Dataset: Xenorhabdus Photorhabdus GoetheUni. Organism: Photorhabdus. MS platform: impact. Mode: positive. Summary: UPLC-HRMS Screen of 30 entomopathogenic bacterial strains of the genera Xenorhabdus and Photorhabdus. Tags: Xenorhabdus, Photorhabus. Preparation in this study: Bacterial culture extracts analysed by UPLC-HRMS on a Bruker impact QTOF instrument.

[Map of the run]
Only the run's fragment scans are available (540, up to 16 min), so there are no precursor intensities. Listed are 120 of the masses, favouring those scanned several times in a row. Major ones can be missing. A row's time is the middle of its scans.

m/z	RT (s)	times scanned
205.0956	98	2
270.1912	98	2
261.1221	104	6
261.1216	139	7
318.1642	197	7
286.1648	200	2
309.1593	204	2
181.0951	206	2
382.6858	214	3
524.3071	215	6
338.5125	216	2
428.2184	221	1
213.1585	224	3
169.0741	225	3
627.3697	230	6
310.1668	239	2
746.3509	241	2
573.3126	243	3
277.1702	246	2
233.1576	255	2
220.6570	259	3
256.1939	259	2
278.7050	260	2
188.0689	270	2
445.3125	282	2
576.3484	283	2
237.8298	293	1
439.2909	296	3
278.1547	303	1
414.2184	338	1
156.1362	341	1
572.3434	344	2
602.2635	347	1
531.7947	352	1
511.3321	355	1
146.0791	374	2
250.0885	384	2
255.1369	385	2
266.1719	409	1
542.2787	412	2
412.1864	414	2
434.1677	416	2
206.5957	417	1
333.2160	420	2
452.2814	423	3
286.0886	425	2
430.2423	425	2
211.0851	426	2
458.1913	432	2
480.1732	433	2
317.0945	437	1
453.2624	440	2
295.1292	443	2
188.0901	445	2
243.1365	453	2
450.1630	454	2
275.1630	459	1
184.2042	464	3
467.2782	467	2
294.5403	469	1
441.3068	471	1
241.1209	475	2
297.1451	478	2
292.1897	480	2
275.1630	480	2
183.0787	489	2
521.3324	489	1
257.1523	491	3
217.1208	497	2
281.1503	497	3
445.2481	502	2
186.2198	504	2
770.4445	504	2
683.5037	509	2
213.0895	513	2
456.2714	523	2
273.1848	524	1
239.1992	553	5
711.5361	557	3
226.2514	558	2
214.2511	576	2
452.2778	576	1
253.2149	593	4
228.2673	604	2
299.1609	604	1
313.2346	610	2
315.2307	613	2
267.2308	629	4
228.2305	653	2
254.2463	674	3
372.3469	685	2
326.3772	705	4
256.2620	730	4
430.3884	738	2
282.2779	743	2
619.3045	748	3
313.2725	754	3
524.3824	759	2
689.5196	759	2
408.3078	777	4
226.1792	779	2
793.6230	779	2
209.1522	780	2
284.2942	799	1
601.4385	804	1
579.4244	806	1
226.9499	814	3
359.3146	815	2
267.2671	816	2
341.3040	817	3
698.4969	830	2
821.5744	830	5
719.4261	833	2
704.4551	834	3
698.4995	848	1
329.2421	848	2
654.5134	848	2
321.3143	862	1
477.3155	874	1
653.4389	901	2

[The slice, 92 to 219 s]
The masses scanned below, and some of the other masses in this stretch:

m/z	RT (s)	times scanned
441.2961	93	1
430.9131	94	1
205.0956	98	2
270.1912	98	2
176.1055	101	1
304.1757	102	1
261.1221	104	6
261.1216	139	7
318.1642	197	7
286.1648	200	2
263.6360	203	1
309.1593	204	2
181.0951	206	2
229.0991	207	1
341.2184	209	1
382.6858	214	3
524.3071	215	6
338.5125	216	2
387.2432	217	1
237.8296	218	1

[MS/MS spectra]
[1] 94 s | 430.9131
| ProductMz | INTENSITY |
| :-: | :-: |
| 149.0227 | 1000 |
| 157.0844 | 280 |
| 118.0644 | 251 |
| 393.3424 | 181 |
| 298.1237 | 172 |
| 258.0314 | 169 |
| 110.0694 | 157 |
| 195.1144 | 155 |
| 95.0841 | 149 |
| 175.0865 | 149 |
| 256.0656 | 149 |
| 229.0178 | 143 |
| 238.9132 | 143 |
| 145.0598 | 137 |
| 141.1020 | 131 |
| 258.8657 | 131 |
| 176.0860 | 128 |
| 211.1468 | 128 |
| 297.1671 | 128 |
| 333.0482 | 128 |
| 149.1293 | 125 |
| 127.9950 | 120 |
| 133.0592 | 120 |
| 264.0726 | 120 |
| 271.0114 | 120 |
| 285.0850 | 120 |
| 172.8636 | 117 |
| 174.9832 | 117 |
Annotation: Fragments with one fitting formula: 118.0644 C8H8N+.

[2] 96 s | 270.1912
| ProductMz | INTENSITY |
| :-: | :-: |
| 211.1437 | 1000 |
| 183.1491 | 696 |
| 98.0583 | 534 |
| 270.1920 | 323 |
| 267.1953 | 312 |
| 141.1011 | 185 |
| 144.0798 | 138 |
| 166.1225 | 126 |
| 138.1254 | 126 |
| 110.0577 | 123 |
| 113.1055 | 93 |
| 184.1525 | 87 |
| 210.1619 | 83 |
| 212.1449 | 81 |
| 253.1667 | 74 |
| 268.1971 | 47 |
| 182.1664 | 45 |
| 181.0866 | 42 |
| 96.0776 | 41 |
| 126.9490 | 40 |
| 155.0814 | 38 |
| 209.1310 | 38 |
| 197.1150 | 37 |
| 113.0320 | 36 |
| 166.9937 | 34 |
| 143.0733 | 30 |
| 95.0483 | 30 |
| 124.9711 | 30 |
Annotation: Ion C12H24N5O2+, likely [M+H]+ of C12H23N5O2; structure open. (p = 0.96). Class: Carboxylic acids and derivatives.
Peak assignments: 98.0583: C5H8NO+; 113.1055: C6H13N2+; 138.1254: C9H16N+; 141.1011: C7H13N2O+; 144.0798: C10H10N+; 166.1225: C10H16NO+; 183.1491: C10H19N2O+ loss of C2H5N3O; 211.1437: C11H19N2O2+ loss of CH5N3; 270.1920: precursor
Possible structures for C12H23N5O2 [M+H]+ (probability): cyclo(L-Leu-Arg), CC(C)CC1NC(=O)C(CCCNC(=N)N)NC1=O: 0.49; CCC(C)C1NC(=O)C(CCCNC(=N)N)NC1=O (in silico): 0.07; something else: 0.44

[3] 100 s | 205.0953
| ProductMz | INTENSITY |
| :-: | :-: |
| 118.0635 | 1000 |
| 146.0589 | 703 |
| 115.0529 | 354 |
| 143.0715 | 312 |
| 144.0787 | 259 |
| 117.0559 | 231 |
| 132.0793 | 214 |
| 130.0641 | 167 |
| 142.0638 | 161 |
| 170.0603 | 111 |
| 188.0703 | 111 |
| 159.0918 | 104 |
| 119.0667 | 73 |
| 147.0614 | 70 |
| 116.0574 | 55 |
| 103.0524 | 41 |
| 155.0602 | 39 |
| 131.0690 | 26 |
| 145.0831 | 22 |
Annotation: Neutral formula C11H12N2O2 ([M+H]+); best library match Tryptophan, SMILES c1(CC(N)C(=O)O)c[nH]c2ccccc12. Compound class: Indoles and derivatives.
Peak assignments: 115.0529: C9H7+ loss of C2H6N2O2; 118.0635: C8H8N+ (*c1c[nH]c2ccccc12); 130.0641: C9H8N+ indolylmethyl (quinolinium); 132.0793: C9H10N+ (*Cc1c[nH]c2ccccc12); 142.0638: C10H8N+ loss of CH5NO2; 144.0787: C10H10N+ loss of CH3NO2; 146.0589: C9H8NO+ loss of C2H5NO; 159.0918: C10H11N2+ tryptophan immonium; 170.0603: C11H8NO+ loss of H2O + NH3; 188.0703: C11H10NO2+ loss of NH3

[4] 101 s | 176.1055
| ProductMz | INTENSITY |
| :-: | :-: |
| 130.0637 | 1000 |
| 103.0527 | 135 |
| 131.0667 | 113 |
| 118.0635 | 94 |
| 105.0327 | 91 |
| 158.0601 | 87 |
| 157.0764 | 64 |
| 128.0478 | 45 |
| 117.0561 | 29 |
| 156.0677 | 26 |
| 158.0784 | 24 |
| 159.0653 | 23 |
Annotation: The ion is C11H14NO+. (p = 0.99).
Peak assignments: 103.0527: C8H7+ loss of C3H7NO; 105.0327: C7H5O+ loss of C4H9N; 118.0635: C8H8N+ loss of C3H6O; 128.0478: C9H6N+; 130.0637: C9H8N+ loss of C2H6O

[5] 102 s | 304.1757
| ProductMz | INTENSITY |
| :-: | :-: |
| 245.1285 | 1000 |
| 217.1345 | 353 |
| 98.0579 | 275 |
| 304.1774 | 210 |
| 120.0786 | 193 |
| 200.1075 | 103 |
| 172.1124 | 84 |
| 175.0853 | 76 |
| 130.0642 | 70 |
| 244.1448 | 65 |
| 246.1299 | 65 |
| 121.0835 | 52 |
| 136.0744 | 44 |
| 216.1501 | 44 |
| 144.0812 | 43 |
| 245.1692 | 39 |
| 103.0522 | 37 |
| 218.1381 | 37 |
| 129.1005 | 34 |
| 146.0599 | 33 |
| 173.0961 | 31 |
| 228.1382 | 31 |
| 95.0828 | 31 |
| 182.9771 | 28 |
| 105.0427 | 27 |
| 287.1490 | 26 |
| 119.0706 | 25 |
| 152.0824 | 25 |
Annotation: [M+H]+ of C15H21N5O2; probably N=C(N)NCCCC1NC(=O)C(Cc2ccccc2)NC1=O or a near isomer. (p = 0.72). Class: Carboxylic acids and derivatives.
Peak assignments: 120.0786: C8H10N+; 130.0642: C9H8N+; 136.0744: C8H10NO+; 144.0812: C10H10N+; 172.1124: C12H14N+; 175.0853: C10H11N2O+; 244.1448: C14H18N3O+ loss of CH4N2O; 245.1285: C14H17N2O2+ loss of CH5N3; 304.1774: precursor

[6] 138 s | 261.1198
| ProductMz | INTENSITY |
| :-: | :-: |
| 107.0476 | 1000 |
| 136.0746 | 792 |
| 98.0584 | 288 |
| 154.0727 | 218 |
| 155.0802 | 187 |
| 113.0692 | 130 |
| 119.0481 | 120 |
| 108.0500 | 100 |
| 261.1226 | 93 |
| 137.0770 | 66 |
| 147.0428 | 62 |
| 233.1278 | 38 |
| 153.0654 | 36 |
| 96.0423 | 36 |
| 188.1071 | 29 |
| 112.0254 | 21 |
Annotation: [M+H]+ of C14H16N2O3; probably cyclo(tyrosyl-prolyl), O=C1NC(Cc2ccc(O)cc2)C(=O)N2CCCC12 or a near isomer. (p = 0.87). Class: Carboxylic acids and derivatives.
Peak assignments: 98.0584: C5H8NO+; 107.0476: C7H7O+; 113.0692: C5H9N2O+; 119.0481: C8H7O+; 136.0746: C8H10NO+; 147.0428: C9H7O2+; 155.0802: C7H11N2O2+; 261.1226: precursor

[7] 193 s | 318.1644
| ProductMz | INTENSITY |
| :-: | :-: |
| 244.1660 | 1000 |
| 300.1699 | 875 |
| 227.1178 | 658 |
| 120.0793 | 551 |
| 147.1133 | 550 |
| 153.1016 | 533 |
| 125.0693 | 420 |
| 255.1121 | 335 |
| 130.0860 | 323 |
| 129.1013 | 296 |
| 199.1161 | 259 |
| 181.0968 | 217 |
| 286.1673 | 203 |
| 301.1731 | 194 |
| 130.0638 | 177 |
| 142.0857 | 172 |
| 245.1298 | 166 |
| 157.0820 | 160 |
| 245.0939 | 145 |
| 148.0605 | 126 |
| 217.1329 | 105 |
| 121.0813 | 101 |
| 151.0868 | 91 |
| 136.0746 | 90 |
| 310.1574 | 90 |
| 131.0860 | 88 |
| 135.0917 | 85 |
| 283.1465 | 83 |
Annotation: Best ion formula, uncertain: C13H24N3O6+. (p = 0.60).
Peak assignments: 120.0793: C8H10N+; 125.0693: C6H9N2O+; 129.1013: C6H13N2O+; 130.0638: C9H8N+; 130.0860: C6H12NO2+; 131.0860: C10H11+; 135.0917: C8H11N2+; 136.0746: C8H10NO+; 142.0857: C7H12NO2+; 148.0605: C5H10NO4+; 151.0868: C8H11N2O+; 153.1016: C8H13N2O+; 181.0968: C9H13N2O2+; 244.1660: C11H22N3O3+ loss of C2H2O3

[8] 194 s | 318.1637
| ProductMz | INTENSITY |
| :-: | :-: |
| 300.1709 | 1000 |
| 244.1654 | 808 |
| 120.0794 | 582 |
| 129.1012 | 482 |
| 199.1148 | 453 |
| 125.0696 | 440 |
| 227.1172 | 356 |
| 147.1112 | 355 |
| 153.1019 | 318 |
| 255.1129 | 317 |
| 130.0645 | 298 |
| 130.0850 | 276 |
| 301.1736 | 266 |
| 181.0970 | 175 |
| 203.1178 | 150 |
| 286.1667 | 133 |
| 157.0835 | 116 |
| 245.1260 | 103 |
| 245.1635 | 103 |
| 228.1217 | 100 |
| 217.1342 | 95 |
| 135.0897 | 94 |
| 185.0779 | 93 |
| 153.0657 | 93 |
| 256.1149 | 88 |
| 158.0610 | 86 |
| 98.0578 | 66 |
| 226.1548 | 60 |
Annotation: Best ion formula, uncertain: C13H24N3O6+. (p = 0.60).
Peak assignments: 98.0578: C5H8NO+; 120.0794: C8H10N+; 125.0696: C6H9N2O+; 129.1012: C6H13N2O+; 130.0645: C9H8N+; 130.0850: C6H12NO2+; 135.0897: C8H11N2+; 147.1112: C6H15N2O2+; 153.0657: C7H9N2O2+; 153.1019: C8H13N2O+; 157.0835: C8H13O3+; 181.0970: C9H13N2O2+; 185.0779: C9H13O4+; 203.1178: C12H15N2O+; 226.1548: C11H20N3O2+ loss of C2H4O4; 244.1654: C11H22N3O3+ loss of C2H2O3

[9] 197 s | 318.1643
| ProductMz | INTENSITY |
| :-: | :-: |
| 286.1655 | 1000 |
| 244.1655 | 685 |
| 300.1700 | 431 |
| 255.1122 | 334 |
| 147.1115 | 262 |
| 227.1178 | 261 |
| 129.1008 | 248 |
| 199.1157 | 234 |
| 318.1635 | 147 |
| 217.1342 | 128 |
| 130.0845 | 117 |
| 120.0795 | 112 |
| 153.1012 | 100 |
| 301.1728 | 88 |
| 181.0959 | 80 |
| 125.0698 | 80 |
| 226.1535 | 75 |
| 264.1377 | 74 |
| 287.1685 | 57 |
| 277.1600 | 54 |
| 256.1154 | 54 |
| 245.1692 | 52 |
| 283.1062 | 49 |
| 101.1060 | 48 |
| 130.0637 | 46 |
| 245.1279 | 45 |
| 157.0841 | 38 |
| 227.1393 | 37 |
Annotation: Best ion formula, uncertain: C13H24N3O6+. This spectrum alone may not be enough to confirm it.

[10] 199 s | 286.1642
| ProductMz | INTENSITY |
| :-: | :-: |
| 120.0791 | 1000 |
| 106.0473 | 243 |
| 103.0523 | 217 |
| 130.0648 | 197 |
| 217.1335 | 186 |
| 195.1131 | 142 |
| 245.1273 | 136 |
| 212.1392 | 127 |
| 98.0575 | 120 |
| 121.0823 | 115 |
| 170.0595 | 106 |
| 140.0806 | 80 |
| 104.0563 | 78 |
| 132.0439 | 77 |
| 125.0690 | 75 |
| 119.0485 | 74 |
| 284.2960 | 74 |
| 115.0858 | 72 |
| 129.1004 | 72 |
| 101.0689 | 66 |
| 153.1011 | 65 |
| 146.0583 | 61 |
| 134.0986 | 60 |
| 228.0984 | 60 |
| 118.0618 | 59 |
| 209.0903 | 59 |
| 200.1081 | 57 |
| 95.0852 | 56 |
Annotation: Fragments with one fitting formula: 115.0858 C5H11N2O+, 106.0473 C3H8NO3+, 101.0689 C4H9N2O+, 95.0852 C7H11+. Formula candidates: C15H20N5O+, score 0.15.

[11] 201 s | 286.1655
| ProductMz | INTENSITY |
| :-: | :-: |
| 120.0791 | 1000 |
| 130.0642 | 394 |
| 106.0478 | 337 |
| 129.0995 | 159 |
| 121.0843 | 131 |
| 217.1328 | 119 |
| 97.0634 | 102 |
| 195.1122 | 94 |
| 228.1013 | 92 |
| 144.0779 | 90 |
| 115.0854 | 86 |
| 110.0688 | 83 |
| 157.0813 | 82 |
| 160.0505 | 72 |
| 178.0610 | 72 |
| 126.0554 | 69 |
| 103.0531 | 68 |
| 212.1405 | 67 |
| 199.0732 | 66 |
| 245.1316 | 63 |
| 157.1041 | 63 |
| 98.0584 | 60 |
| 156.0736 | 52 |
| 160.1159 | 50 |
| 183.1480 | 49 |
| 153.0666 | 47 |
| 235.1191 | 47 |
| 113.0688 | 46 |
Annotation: Fragments with one fitting formula: 126.0554 C6H8NO2+, 115.0854 C5H11N2O+, 106.0478 C3H8NO3+.

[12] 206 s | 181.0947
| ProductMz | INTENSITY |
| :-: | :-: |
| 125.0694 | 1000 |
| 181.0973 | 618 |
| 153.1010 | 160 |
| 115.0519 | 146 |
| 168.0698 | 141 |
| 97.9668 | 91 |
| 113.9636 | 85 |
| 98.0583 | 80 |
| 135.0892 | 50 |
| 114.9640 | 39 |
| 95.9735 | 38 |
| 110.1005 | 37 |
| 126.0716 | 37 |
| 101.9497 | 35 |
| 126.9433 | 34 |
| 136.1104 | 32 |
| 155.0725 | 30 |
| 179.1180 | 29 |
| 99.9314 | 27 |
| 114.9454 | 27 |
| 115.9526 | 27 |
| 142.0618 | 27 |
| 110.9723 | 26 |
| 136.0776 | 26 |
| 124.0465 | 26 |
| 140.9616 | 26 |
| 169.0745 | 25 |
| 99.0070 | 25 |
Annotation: Best ion formula, uncertain: C9H13N2O2+. This scan alone may not settle the call. (p = 0.89).
Peak assignments: 98.0583: C5H8NO+ loss of C4H5NO; 125.0694: C6H9N2O+ loss of C3H4O; 135.0892: C8H11N2+ loss of CH2O2; 153.1010: C8H13N2O+ loss of CO; 181.0973: precursor

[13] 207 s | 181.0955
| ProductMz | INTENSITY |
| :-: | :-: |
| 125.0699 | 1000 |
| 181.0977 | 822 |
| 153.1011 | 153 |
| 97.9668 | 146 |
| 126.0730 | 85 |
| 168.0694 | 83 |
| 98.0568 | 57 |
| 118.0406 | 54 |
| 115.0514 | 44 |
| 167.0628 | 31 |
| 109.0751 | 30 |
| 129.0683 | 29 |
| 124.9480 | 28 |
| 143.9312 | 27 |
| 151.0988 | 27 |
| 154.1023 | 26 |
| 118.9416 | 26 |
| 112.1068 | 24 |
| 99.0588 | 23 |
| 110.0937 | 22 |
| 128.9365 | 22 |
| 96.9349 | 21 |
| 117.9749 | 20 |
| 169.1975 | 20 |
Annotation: Best ion formula, uncertain: C9H13N2O2+. This scan alone may not settle the call. (p = 0.87).
Peak assignments: 125.0699: C6H9N2O+ loss of C3H4O; 153.1011: C8H13N2O+ loss of CO

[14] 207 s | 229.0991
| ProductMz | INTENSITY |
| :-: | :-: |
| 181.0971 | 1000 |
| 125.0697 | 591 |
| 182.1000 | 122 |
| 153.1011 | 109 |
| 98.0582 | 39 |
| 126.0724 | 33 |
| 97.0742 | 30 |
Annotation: [M+H]+ of C10H16N2O2S; a weak lead is cyclo(methionylpropyl), CSCCC1NC(=O)C2CCCN2C1=O or something close to it. (p = 0.60).
Peak assignments: 125.0697: C6H9N2O+; 153.1011: C8H13N2O+ loss of C2H4OS; 181.0971: C9H13N2O2+ loss of CH4S

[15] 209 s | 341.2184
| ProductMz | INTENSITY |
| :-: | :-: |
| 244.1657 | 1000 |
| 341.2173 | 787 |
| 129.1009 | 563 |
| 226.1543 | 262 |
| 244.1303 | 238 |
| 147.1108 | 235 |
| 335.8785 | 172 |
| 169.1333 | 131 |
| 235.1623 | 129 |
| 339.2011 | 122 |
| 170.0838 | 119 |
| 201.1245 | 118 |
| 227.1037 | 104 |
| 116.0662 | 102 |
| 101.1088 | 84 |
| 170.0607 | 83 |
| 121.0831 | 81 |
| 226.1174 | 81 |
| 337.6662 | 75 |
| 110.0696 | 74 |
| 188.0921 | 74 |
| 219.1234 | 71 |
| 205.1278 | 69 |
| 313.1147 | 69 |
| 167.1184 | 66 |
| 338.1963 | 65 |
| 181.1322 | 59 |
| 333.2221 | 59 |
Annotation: [M+H]+ of C16H28N4O4; a weak lead is prolylprolyllysine, NCCCCC(NC(=O)C1CCCN1C(=O)C1CCCN1)C(=O)O or something close to it. This scan alone may not settle the call. (p = 0.59).
Peak assignments: 110.0696: C5H8N3+; 129.1009: C6H13N2O+; 147.1108: C6H15N2O2+; 169.1333: C9H17N2O+; 181.1322: C10H17N2O+; 201.1245: C14H17O+; 205.1278: C7H17N4O3+; 226.1174: C10H16N3O3+; 235.1623: C10H23N2O4+; 244.1303: C15H18NO2+; 341.2173: precursor
Possible structures for C16H28N4O4 [M+H]+ (probability): prolylprolyllysine, NCCCCC(NC(=O)C1CCCN1C(=O)C1CCCN1)C(=O)O: 0.06; Pro-Lys-Pro, NCCCCC(NC(=O)C1CCCN1)C(=O)N1CCCC1C(=O)O: 0.05; something else: 0.89

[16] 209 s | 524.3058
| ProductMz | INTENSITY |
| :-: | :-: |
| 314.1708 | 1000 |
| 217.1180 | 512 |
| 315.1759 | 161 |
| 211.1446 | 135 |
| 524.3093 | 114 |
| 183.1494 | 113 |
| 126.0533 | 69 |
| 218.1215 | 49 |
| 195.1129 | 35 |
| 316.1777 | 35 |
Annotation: Ion C25H42N5O7+, likely [M+H]+ of C25H41N5O7; structure open. (p = 0.98). Class: Polypeptides.
Peak assignments: 126.0533: C6H8NO2+; 183.1494: C10H19N2O+; 211.1446: C16H19+
Possible structures for C25H41N5O7 [M+H]+ (probability): CCC(C)C(NC(=O)C1CCCN1)C(=O)N1CCCC1C(=O)N1CCCC1C(=O)NC(C(=O)O)C(C)O (in silico): 0.16; CC(C)CC(NC(=O)C1CCCN1)C(=O)N1CCCC1C(=O)N1CCCC1C(=O)NC(C(=O)O)C(C)O (in silico): 0.08; something else: 0.76

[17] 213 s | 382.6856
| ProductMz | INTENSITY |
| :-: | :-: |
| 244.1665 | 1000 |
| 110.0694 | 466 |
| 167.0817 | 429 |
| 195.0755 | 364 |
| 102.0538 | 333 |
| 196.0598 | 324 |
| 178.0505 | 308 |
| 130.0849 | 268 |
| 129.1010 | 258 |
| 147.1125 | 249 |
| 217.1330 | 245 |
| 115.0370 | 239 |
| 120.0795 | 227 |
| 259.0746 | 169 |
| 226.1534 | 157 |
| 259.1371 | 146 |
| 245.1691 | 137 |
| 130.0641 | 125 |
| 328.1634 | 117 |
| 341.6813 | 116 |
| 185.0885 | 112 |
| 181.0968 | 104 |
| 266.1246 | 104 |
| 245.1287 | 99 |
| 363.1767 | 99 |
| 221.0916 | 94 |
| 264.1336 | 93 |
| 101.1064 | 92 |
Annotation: Fragments with one fitting formula: 102.0538 C4H8NO2+, 101.1064 C5H13N2+.

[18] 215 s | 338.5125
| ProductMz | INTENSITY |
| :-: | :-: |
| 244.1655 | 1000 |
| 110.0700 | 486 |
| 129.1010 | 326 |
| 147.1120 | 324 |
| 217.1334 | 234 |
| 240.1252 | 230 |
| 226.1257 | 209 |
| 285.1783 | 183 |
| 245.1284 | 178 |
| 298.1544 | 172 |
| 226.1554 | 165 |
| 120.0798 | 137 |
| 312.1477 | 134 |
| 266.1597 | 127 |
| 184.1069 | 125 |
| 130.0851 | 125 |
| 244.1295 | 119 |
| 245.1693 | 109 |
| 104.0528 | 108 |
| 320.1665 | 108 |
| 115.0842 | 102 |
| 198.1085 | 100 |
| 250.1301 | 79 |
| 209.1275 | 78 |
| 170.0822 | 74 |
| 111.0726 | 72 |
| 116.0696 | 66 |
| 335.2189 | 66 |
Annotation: Fragments with one fitting formula: 116.0696 C5H10NO2+, 115.0842 C5H11N2O+.

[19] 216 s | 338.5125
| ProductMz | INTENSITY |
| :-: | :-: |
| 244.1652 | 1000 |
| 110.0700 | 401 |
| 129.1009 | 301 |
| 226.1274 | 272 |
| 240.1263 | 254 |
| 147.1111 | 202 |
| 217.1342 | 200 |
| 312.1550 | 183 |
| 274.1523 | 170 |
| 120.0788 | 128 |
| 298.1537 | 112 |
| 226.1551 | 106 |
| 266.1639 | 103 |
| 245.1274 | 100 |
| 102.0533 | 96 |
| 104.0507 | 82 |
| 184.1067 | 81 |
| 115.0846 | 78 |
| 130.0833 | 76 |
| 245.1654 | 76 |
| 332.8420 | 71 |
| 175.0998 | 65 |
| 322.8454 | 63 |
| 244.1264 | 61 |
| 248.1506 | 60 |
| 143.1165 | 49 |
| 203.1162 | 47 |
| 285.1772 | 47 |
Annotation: Fragments with one fitting formula: 115.0846 C5H11N2O+, 102.0533 C4H8NO2+.

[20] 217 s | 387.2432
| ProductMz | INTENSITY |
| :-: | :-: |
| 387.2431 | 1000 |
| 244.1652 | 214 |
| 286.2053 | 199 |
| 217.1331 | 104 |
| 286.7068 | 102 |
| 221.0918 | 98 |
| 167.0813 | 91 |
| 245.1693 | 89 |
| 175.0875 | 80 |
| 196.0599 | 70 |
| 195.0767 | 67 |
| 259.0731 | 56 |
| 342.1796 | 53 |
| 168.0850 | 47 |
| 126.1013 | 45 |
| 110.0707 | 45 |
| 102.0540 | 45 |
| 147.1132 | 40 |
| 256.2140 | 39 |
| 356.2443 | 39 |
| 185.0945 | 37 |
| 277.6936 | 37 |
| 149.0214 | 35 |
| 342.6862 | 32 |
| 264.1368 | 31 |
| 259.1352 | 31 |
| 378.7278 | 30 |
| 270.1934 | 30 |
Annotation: Fragments with one fitting formula: 102.0540 C4H8NO2+.

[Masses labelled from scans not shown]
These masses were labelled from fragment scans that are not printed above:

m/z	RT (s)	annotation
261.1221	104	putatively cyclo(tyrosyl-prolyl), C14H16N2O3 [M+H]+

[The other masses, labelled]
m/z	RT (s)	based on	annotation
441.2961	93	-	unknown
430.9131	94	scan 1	unknown
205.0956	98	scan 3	putatively Tryptophan, C11H12N2O2 [M+H]+
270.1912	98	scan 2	probably C12H23N5O2 [M+H]+
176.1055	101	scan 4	C11H14NO+
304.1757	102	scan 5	likely N=C(N)NCCCC1NC(=O)C(Cc2ccccc2)NC1=O or an isomer, C15H21N5O2 [M+H]+
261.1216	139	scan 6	likely cyclo(tyrosyl-prolyl) or an isomer, C14H16N2O3 [M+H]+
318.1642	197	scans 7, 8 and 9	tentatively C13H24N3O6+
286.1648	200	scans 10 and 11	unknown
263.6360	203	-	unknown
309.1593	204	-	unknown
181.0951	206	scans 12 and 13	tentatively C9H13N2O2+
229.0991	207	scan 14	tentatively cyclo(methionylpropyl) or an isomer, C10H16N2O2S [M+H]+
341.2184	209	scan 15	tentatively prolylprolyllysine or an isomer, C16H28N4O4 [M+H]+
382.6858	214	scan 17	unknown
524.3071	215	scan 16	probably C25H41N5O7 [M+H]+
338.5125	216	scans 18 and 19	unknown
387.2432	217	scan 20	unknown
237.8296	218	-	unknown